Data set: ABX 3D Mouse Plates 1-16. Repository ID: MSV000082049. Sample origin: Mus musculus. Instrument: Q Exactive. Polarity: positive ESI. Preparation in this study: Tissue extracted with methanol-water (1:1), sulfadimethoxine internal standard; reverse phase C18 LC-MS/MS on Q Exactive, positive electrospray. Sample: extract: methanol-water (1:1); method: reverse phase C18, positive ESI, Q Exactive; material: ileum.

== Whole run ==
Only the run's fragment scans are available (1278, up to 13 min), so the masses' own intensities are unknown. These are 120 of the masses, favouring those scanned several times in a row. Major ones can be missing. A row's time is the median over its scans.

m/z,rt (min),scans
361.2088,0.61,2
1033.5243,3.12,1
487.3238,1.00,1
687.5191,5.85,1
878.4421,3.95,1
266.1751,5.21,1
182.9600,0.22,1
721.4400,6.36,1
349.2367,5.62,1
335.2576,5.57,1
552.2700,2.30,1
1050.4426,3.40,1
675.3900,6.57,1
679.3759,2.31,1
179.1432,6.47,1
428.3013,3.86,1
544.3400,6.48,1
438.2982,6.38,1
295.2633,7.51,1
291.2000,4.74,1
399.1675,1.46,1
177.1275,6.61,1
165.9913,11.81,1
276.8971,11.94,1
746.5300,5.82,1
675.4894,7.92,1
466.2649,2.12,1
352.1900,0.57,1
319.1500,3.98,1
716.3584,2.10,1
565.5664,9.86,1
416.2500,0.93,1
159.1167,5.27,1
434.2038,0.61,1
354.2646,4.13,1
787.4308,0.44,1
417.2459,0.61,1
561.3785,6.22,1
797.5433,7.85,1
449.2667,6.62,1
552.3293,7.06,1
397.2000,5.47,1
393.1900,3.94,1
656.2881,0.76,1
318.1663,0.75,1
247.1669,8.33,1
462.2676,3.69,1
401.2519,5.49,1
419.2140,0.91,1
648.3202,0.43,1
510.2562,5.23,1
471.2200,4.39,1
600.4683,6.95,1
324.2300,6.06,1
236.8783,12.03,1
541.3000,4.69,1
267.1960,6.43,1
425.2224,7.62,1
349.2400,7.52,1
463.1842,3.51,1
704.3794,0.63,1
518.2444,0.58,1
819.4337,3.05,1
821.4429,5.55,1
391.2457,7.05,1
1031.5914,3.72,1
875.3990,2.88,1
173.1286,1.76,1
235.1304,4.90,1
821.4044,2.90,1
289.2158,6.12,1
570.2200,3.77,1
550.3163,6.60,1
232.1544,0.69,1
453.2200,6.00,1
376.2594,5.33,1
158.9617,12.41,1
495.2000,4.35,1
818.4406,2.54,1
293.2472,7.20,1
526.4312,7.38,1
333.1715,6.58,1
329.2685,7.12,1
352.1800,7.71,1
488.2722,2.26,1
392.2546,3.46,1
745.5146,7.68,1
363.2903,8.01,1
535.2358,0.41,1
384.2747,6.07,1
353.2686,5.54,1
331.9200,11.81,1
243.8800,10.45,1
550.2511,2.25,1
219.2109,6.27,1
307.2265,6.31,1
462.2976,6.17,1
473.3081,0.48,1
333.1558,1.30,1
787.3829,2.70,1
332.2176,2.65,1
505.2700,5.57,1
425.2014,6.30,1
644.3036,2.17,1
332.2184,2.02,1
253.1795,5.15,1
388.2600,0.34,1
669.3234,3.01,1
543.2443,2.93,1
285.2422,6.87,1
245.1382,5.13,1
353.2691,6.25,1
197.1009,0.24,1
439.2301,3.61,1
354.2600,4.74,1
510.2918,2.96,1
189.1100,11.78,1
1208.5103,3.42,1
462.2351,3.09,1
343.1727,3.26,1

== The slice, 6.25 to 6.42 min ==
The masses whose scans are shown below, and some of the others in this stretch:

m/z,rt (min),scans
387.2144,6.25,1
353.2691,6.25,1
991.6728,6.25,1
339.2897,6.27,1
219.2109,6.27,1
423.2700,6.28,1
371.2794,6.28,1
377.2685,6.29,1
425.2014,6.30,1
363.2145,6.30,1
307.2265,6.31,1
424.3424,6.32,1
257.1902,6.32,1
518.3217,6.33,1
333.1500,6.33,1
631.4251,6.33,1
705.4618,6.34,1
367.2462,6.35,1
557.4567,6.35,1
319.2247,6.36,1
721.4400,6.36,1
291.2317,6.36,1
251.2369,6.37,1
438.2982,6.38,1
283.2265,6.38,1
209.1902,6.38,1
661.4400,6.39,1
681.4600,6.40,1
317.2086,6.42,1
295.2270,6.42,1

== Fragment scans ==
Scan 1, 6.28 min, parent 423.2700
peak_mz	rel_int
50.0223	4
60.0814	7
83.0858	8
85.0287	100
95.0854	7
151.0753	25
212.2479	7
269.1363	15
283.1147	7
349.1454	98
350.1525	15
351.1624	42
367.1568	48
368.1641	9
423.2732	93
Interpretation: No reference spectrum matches. No confident formula. Fragments with one fitting formula: 95.0854 C7H11+, 85.0287 C4H5O2+, 83.0858 C6H11+, 60.0814 C3H10N+.

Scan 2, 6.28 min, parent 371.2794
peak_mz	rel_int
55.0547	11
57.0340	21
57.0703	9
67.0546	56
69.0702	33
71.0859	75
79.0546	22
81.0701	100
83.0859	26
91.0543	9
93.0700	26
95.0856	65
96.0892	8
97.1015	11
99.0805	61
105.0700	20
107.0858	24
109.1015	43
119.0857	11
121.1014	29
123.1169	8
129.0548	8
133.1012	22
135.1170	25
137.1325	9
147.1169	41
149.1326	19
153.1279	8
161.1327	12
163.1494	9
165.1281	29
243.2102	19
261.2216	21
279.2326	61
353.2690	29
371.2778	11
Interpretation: Ion C21H39O5+, likely [M+H]+ of C21H38O5; structure open. Estimated probability 0.71.
Peak assignments:
  m/z 371.2778 C21H39O5+ (precursor)
  m/z 353.2690 C21H37O4+
  m/z 279.2326 C18H31O2+
  m/z 261.2216 C18H29O+
  m/z 243.2102 C18H27+
  m/z 165.1281 C11H17O+
  m/z 161.1327 C12H17+
  m/z 153.1279 C10H17O+
  m/z 149.1326 C11H17+
  m/z 147.1169 C11H15+
  m/z 137.1325 C10H17+
  m/z 135.1170 C10H15+
  m/z 133.1012 C10H13+
  m/z 129.0548 C6H9O3+
  m/z 123.1169 C9H15+
  m/z 121.1014 C9H13+
  m/z 119.0857 C9H11+
  m/z 109.1015 C8H13+
  m/z 107.0858 C8H11+
  m/z 105.0700 C8H9+
  m/z 99.0805 C6H11O+
  m/z 97.1015 C7H13+
  m/z 95.0856 C7H11+
  m/z 93.0700 C7H9+
  m/z 91.0543 C7H7+
  m/z 83.0859 C6H11+
  m/z 81.0701 C6H9+
  m/z 79.0546 C6H7+
  m/z 71.0859 C5H11+
  m/z 69.0702 C5H9+
  m/z 67.0546 C5H7+
  m/z 57.0703 C4H9+
  m/z 57.0340 C3H5O+
  m/z 55.0547 C4H7+

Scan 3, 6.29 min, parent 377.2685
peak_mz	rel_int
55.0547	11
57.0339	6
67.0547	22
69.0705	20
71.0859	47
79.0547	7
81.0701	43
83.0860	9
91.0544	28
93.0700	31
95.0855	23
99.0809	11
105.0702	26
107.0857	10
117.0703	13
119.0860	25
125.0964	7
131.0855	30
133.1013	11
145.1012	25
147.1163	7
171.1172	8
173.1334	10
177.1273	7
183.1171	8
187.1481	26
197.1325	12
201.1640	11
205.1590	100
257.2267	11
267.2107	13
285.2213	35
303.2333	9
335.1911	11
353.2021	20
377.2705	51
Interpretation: Composition C23H37O4+; not identified further. Estimated probability 1.00.
Peak assignments:
  m/z 377.2705 C23H37O4+ (precursor)
  m/z 303.2333 C20H31O2+
  m/z 285.2213 C20H29O+
  m/z 267.2107 C20H27+
  m/z 257.2267 C19H29+
  m/z 205.1590 C14H21O+
  m/z 201.1640 C15H21+
  m/z 197.1325 C15H17+
  m/z 187.1481 C14H19+
  m/z 183.1171 C14H15+
  m/z 177.1273 C12H17O+
  m/z 173.1334 C13H17+
  m/z 171.1172 C13H15+
  m/z 147.1163 C11H15+
  m/z 145.1012 C11H13+
  m/z 133.1013 C10H13+
  m/z 131.0855 C10H11+
  m/z 125.0964 C8H13O+
  m/z 119.0860 C9H11+
  m/z 117.0703 C9H9+
  m/z 107.0857 C8H11+
  m/z 105.0702 C8H9+
  m/z 99.0809 C6H11O+
  m/z 95.0855 C7H11+
  m/z 93.0700 C7H9+
  m/z 91.0544 C7H7+
  m/z 83.0860 C6H11+
  m/z 81.0701 C6H9+
  m/z 79.0547 C6H7+
  m/z 71.0859 C5H11+
  m/z 69.0705 C5H9+
  m/z 67.0547 C5H7+
  m/z 57.0339 C3H5O+
  m/z 55.0547 C4H7+

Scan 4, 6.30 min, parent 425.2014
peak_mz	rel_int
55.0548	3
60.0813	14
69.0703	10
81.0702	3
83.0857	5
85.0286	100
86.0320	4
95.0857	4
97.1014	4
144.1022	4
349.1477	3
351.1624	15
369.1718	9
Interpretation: Best ion formula, uncertain: C18H33O11+. Estimated probability 0.56.
Peak assignments:
  m/z 95.0857 C7H11+
  m/z 85.0286 C4H5O2+
  m/z 83.0857 C6H11+
  m/z 69.0703 C5H9+

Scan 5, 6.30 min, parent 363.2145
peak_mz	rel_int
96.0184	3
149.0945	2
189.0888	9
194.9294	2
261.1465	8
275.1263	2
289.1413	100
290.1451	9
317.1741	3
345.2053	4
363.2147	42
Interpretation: Best ion formula, uncertain: C19H32NaO5+. Estimated probability 0.67.
Peak assignments:
  m/z 363.2147 C19H32NaO5+ (precursor)
  m/z 289.1413 C15H22NaO4+
  m/z 261.1465 C14H22NaO3+
  m/z 189.0888 C10H14NaO2+

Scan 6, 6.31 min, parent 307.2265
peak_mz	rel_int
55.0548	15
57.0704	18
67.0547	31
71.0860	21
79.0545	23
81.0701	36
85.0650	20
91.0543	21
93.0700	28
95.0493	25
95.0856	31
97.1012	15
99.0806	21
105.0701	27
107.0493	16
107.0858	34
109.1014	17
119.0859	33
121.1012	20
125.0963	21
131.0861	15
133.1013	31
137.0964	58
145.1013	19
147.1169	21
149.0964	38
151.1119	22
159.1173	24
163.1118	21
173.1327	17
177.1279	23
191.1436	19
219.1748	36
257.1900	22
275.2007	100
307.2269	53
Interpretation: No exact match. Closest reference: FA 18:3;O2 ([M+H-H2O]+ 293.2111), shifted by +14.0157 (+CH2). That gives C19H31O3+. Probably one more CH2 (methylated form or homolog); the site is not known. The link is tentative.
Peak assignments:
  m/z 307.2269 C19H31O3+ (precursor)
  m/z 275.2007 C18H27O2+
  m/z 191.1436 C13H19O+
  m/z 177.1279 C12H17O+
  m/z 173.1327 C13H17+
  m/z 163.1118 C11H15O+
  m/z 159.1173 C12H15+
  m/z 151.1119 C10H15O+
  m/z 149.0964 C10H13O+
  m/z 147.1169 C11H15+
  m/z 145.1013 C11H13+
  m/z 137.0964 C9H13O+
  m/z 133.1013 C10H13+
  m/z 131.0861 C10H11+
  m/z 125.0963 C8H13O+
  m/z 121.1012 C9H13+
  m/z 119.0859 C9H11+
  m/z 109.1014 C8H13+
  m/z 107.0858 C8H11+
  m/z 107.0493 C7H7O+
  m/z 105.0701 C8H9+
  m/z 99.0806 C6H11O+
  m/z 97.1012 C7H13+
  m/z 95.0856 C7H11+
  m/z 95.0493 C6H7O+
  m/z 93.0700 C7H9+
  m/z 91.0543 C7H7+
  m/z 85.0650 C5H9O+
  m/z 81.0701 C6H9+
  m/z 79.0545 C6H7+
  m/z 67.0547 C5H7+
  m/z 55.0548 C4H7+

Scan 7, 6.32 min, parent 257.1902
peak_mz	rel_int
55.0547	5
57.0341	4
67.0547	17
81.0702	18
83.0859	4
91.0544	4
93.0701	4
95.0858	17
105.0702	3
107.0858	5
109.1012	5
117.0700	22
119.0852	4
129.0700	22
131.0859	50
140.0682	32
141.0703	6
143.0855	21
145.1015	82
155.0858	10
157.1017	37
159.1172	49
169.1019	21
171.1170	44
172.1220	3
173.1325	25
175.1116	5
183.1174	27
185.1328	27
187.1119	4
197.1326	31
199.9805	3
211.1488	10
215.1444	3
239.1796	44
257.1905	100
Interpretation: Composition C18H25O+; not identified further. Estimated probability 1.00.
Peak assignments:
  m/z 257.1905 C18H25O+ (precursor)
  m/z 239.1796 C18H23+
  m/z 211.1488 C16H19+
  m/z 197.1326 C15H17+
  m/z 187.1119 C13H15O+
  m/z 185.1328 C14H17+
  m/z 183.1174 C14H15+
  m/z 175.1116 C12H15O+
  m/z 173.1325 C13H17+
  m/z 171.1170 C13H15+
  m/z 169.1019 C13H13+
  m/z 159.1172 C12H15+
  m/z 157.1017 C12H13+
  m/z 155.0858 C12H11+
  m/z 145.1015 C11H13+
  m/z 143.0855 C11H11+
  m/z 131.0859 C10H11+
  m/z 129.0700 C10H9+
  m/z 119.0852 C9H11+
  m/z 117.0700 C9H9+
  m/z 109.1012 C8H13+
  m/z 107.0858 C8H11+
  m/z 105.0702 C8H9+
  m/z 95.0858 C7H11+
  m/z 93.0701 C7H9+
  m/z 91.0544 C7H7+
  m/z 83.0859 C6H11+
  m/z 81.0702 C6H9+
  m/z 67.0547 C5H7+
  m/z 57.0341 C3H5O+
  m/z 55.0547 C4H7+

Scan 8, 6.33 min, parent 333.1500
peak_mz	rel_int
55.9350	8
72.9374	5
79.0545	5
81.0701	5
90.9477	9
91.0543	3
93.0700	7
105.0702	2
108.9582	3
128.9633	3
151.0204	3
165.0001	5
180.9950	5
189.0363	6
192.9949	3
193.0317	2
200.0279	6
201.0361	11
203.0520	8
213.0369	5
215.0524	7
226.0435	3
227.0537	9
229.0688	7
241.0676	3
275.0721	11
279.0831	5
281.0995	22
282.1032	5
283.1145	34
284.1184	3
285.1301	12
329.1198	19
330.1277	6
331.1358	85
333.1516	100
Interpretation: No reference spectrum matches. No confident formula. Fragments with one fitting formula: 93.0700 C7H9+, 81.0701 C6H9+, 79.0545 C6H7+.

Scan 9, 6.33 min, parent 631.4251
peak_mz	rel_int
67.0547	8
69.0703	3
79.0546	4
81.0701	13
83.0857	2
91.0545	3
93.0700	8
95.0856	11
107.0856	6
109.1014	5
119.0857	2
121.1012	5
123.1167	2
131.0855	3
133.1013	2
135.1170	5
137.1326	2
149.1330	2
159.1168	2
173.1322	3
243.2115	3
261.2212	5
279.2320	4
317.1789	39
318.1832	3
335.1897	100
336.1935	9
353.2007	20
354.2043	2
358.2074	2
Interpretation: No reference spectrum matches. Tentative formulas, best first: C34H65O6P2+, score 0.41. Fragments with one fitting formula: 109.1014 C8H13+, 107.0856 C8H11+, 95.0856 C7H11+, 93.0700 C7H9+, 81.0701 C6H9+, 67.0547 C5H7+.

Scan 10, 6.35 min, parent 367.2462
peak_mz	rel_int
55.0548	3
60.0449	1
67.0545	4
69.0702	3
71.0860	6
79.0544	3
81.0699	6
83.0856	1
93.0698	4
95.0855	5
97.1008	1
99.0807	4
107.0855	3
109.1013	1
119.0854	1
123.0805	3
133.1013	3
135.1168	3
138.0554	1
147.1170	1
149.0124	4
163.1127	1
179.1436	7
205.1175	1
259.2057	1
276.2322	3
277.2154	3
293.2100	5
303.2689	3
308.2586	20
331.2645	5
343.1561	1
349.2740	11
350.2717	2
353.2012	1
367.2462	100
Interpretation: Best ion formula, uncertain: C19H36NaO5+. Another ion of the same compound would help confirm this. Estimated probability 0.57.
Peak assignments:
  m/z 367.2462 C19H36NaO5+ (precursor)
  m/z 293.2100 C16H30NaO3+
  m/z 259.2057 C18H27O+
  m/z 179.1436 C12H19O+
  m/z 163.1127 C11H15O+
  m/z 147.1170 C11H15+
  m/z 135.1168 C10H15+
  m/z 133.1013 C10H13+
  m/z 123.0805 C8H11O+
  m/z 119.0854 C9H11+
  m/z 109.1013 C8H13+
  m/z 107.0855 C8H11+
  m/z 99.0807 C6H11O+
  m/z 97.1008 C7H13+
  m/z 95.0855 C7H11+
  m/z 93.0698 C7H9+
  m/z 83.0856 C6H11+
  m/z 81.0699 C6H9+
  m/z 79.0544 C6H7+
  m/z 71.0860 C5H11+
  m/z 69.0702 C5H9+
  m/z 67.0545 C5H7+
  m/z 55.0548 C4H7+

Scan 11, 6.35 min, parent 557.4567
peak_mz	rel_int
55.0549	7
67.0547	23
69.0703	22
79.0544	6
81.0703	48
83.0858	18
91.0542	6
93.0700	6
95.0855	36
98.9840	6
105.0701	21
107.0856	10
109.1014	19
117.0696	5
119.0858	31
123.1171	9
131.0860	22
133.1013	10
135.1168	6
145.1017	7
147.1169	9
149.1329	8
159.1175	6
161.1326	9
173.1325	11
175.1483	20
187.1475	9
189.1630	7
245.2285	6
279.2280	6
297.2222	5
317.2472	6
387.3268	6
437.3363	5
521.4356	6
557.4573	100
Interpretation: Composition C36H61O4+; not identified further. Estimated probability 1.00. Class: Fatty Acyls.
Peak assignments:
  m/z 557.4573 C36H61O4+ (precursor)
  m/z 521.4356 C36H57O2+
  m/z 387.3268 C26H43O2+
  m/z 317.2472 C21H33O2+
  m/z 297.2222 C21H29O+
  m/z 187.1475 C14H19+
  m/z 175.1483 C13H19+
  m/z 173.1325 C13H17+
  m/z 161.1326 C12H17+
  m/z 159.1175 C12H15+
  m/z 149.1329 C11H17+
  m/z 147.1169 C11H15+
  m/z 145.1017 C11H13+
  m/z 135.1168 C10H15+
  m/z 133.1013 C10H13+
  m/z 131.0860 C10H11+
  m/z 123.1171 C9H15+
  m/z 119.0858 C9H11+
  m/z 117.0696 C9H9+
  m/z 109.1014 C8H13+
  m/z 107.0856 C8H11+
  m/z 105.0701 C8H9+
  m/z 95.0855 C7H11+
  m/z 93.0700 C7H9+
  m/z 91.0542 C7H7+
  m/z 83.0858 C6H11+
  m/z 81.0703 C6H9+
  m/z 79.0544 C6H7+
  m/z 69.0703 C5H9+
  m/z 67.0547 C5H7+
  m/z 55.0549 C4H7+

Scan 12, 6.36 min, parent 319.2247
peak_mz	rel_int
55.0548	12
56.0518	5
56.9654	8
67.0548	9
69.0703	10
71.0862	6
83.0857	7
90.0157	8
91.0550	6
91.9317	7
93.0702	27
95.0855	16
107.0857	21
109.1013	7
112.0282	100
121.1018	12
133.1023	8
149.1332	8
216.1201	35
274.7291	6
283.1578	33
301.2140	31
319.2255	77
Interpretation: Best ion formula, uncertain: C18H32NaO3+. This scan alone may not settle the call. Estimated probability 0.89.
Peak assignments:
  m/z 319.2255 C18H32NaO3+ (precursor)
  m/z 301.2140 C18H30NaO2+
  m/z 149.1332 C11H17+
  m/z 133.1023 C10H13+
  m/z 121.1018 C9H13+
  m/z 109.1013 C8H13+
  m/z 107.0857 C8H11+
  m/z 95.0855 C7H11+
  m/z 93.0702 C7H9+
  m/z 91.0550 C7H7+
  m/z 83.0857 C6H11+
  m/z 71.0862 C5H11+
  m/z 69.0703 C5H9+
  m/z 67.0548 C5H7+
  m/z 55.0548 C4H7+

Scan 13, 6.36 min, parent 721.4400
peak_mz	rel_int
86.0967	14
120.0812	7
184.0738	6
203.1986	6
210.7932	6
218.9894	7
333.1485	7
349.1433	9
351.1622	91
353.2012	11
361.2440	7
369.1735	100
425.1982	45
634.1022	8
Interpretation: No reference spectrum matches. No confident formula. Fragments with one fitting formula: 120.0812 C8H10N+, 86.0967 C5H12N+.

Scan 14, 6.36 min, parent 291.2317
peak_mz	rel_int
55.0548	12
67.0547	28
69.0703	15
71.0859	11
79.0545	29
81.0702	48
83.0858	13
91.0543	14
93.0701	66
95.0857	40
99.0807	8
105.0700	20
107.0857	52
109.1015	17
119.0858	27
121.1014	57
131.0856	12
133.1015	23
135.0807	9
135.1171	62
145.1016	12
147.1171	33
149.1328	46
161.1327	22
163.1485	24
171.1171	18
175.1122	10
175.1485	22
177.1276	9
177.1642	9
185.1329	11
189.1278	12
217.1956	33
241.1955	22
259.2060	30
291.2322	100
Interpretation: Composition C19H31O2+; not identified further. Estimated probability 1.00. Class: Fatty Acyls.
Peak assignments:
  m/z 291.2322 C19H31O2+ (precursor)
  m/z 259.2060 C18H27O+
  m/z 241.1955 C18H25+
  m/z 217.1956 C16H25+
  m/z 189.1278 C13H17O+
  m/z 177.1642 C13H21+
  m/z 177.1276 C12H17O+
  m/z 175.1485 C13H19+
  m/z 175.1122 C12H15O+
  m/z 163.1485 C12H19+
  m/z 161.1327 C12H17+
  m/z 149.1328 C11H17+
  m/z 147.1171 C11H15+
  m/z 145.1016 C11H13+
  m/z 135.1171 C10H15+
  m/z 135.0807 C9H11O+
  m/z 133.1015 C10H13+
  m/z 131.0856 C10H11+
  m/z 121.1014 C9H13+
  m/z 119.0858 C9H11+
  m/z 109.1015 C8H13+
  m/z 107.0857 C8H11+
  m/z 105.0700 C8H9+
  m/z 99.0807 C6H11O+
  m/z 95.0857 C7H11+
  m/z 93.0701 C7H9+
  m/z 91.0543 C7H7+
  m/z 83.0858 C6H11+
  m/z 81.0702 C6H9+
  m/z 79.0545 C6H7+
  m/z 71.0859 C5H11+
  m/z 69.0703 C5H9+
  m/z 67.0547 C5H7+
  m/z 55.0548 C4H7+

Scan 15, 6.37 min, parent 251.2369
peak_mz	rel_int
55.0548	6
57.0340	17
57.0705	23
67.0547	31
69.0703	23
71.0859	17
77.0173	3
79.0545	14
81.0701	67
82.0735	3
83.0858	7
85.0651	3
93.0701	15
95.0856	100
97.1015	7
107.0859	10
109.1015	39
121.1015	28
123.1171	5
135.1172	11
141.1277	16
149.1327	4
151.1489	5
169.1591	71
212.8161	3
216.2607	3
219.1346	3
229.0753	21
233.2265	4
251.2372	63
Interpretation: Composition C17H31O+; not identified further. Estimated probability 1.00.
Peak assignments:
  m/z 251.2372 C17H31O+ (precursor)
  m/z 169.1591 C11H21O+
  m/z 151.1489 C11H19+
  m/z 141.1277 C9H17O+
  m/z 135.1172 C10H15+
  m/z 123.1171 C9H15+
  m/z 121.1015 C9H13+
  m/z 109.1015 C8H13+
  m/z 107.0859 C8H11+
  m/z 97.1015 C7H13+
  m/z 95.0856 C7H11+
  m/z 93.0701 C7H9+
  m/z 83.0858 C6H11+
  m/z 81.0701 C6H9+
  m/z 79.0545 C6H7+
  m/z 71.0859 C5H11+
  m/z 69.0703 C5H9+
  m/z 67.0547 C5H7+
  m/z 57.0705 C4H9+
  m/z 57.0340 C3H5O+
  m/z 55.0548 C4H7+

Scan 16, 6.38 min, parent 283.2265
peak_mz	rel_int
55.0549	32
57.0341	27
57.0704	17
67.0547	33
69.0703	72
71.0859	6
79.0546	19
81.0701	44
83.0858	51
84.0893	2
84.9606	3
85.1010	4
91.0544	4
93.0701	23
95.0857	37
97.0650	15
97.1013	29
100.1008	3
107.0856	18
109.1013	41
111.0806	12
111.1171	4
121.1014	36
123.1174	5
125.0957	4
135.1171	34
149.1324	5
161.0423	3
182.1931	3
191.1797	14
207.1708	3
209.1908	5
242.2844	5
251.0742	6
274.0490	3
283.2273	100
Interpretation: Tentatively the lipid MG 14:1 (C17H32O4, [M+H-H2O]+). Estimated probability 0.55.
Peak assignments:
  m/z 283.2273 C17H31O3+ (precursor)
  m/z 209.1908 C14H25O+
  m/z 191.1797 C14H23+
  m/z 149.1324 C11H17+
  m/z 135.1171 C10H15+
  m/z 125.0957 C8H13O+
  m/z 123.1174 C9H15+
  m/z 121.1014 C9H13+
  m/z 111.1171 C8H15+
  m/z 111.0806 C7H11O+
  m/z 109.1013 C8H13+
  m/z 107.0856 C8H11+
  m/z 97.1013 C7H13+
  m/z 97.0650 C6H9O+
  m/z 95.0857 C7H11+
  m/z 93.0701 C7H9+
  m/z 91.0544 C7H7+
  m/z 85.1010 C6H13+
  m/z 83.0858 C6H11+
  m/z 81.0701 C6H9+
  m/z 79.0546 C6H7+
  m/z 71.0859 C5H11+
  m/z 69.0703 C5H9+
  m/z 67.0547 C5H7+
  m/z 57.0704 C4H9+
  m/z 57.0341 C3H5O+
  m/z 55.0549 C4H7+

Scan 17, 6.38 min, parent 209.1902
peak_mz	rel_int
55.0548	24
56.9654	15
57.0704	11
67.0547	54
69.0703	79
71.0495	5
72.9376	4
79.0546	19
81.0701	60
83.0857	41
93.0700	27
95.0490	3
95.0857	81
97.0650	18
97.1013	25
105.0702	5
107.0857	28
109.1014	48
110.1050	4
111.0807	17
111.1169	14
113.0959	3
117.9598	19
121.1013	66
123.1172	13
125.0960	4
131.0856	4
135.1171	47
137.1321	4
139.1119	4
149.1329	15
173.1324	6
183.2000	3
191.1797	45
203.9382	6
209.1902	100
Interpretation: Composition C14H25O+; not identified further. Estimated probability 1.00.
Peak assignments:
  m/z 209.1902 C14H25O+ (precursor)
  m/z 191.1797 C14H23+
  m/z 149.1329 C11H17+
  m/z 139.1119 C9H15O+
  m/z 137.1321 C10H17+
  m/z 135.1171 C10H15+
  m/z 125.0960 C8H13O+
  m/z 123.1172 C9H15+
  m/z 121.1013 C9H13+
  m/z 113.0959 C7H13O+
  m/z 111.1169 C8H15+
  m/z 111.0807 C7H11O+
  m/z 109.1014 C8H13+
  m/z 107.0857 C8H11+
  m/z 105.0702 C8H9+
  m/z 97.1013 C7H13+
  m/z 97.0650 C6H9O+
  m/z 95.0857 C7H11+
  m/z 93.0700 C7H9+
  m/z 83.0857 C6H11+
  m/z 81.0701 C6H9+
  m/z 79.0546 C6H7+
  m/z 71.0495 C4H7O+
  m/z 69.0703 C5H9+
  m/z 67.0547 C5H7+
  m/z 57.0704 C4H9+
  m/z 55.0548 C4H7+

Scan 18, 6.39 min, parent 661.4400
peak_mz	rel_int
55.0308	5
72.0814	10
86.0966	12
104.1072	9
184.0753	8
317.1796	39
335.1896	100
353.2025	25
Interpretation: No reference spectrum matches. No confident formula. Fragments with one fitting formula: 104.1072 C5H14NO+, 86.0966 C5H12N+, 72.0814 C4H10N+.

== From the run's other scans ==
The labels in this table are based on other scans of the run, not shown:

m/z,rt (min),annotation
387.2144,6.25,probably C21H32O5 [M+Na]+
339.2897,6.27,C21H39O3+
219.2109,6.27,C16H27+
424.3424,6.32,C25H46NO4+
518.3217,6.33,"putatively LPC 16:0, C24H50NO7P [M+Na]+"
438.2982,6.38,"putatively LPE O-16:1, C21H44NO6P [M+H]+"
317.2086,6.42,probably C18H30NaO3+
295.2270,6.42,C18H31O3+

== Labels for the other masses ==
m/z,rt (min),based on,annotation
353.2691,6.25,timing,probably [M+H-H2O]+ of the molecule that gives 371.2794 (C21H38O5)
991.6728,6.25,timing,probably [2M+H]+ of the molecule that gives 518.3217 (putatively LPC 16:0)
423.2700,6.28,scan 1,not assigned
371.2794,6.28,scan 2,probably C21H38O5 [M+H]+
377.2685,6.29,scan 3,C23H37O4+
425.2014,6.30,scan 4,tentatively C18H33O11+
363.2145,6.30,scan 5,tentatively C19H32NaO5+
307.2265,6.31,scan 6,C19H31O3+
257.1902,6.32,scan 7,C18H25O+
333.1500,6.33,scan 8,not assigned
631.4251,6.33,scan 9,not assigned
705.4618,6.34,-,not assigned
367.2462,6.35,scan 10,tentatively C19H36NaO5+
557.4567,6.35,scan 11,C36H61O4+
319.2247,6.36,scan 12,tentatively C18H32NaO3+
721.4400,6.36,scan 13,not assigned
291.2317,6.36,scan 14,C19H31O2+
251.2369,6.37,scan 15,C17H31O+
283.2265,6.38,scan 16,"tentatively MG 14:1, C17H32O4 [M+H-H2O]+"
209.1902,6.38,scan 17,C14H25O+
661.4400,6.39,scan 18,not assigned
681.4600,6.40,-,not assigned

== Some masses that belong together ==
- At 6.28 min, 2 masses probably come from one molecule, C21H38O5: 371.2794 [M+H]+ and 353.2691 [M+H-H2O]+.
- At 6.33 min, 2 masses probably come from one molecule, putatively LPC 16:0 (C24H50NO7P): 518.3217 [M+Na]+ and 991.6728 [2M+H]+.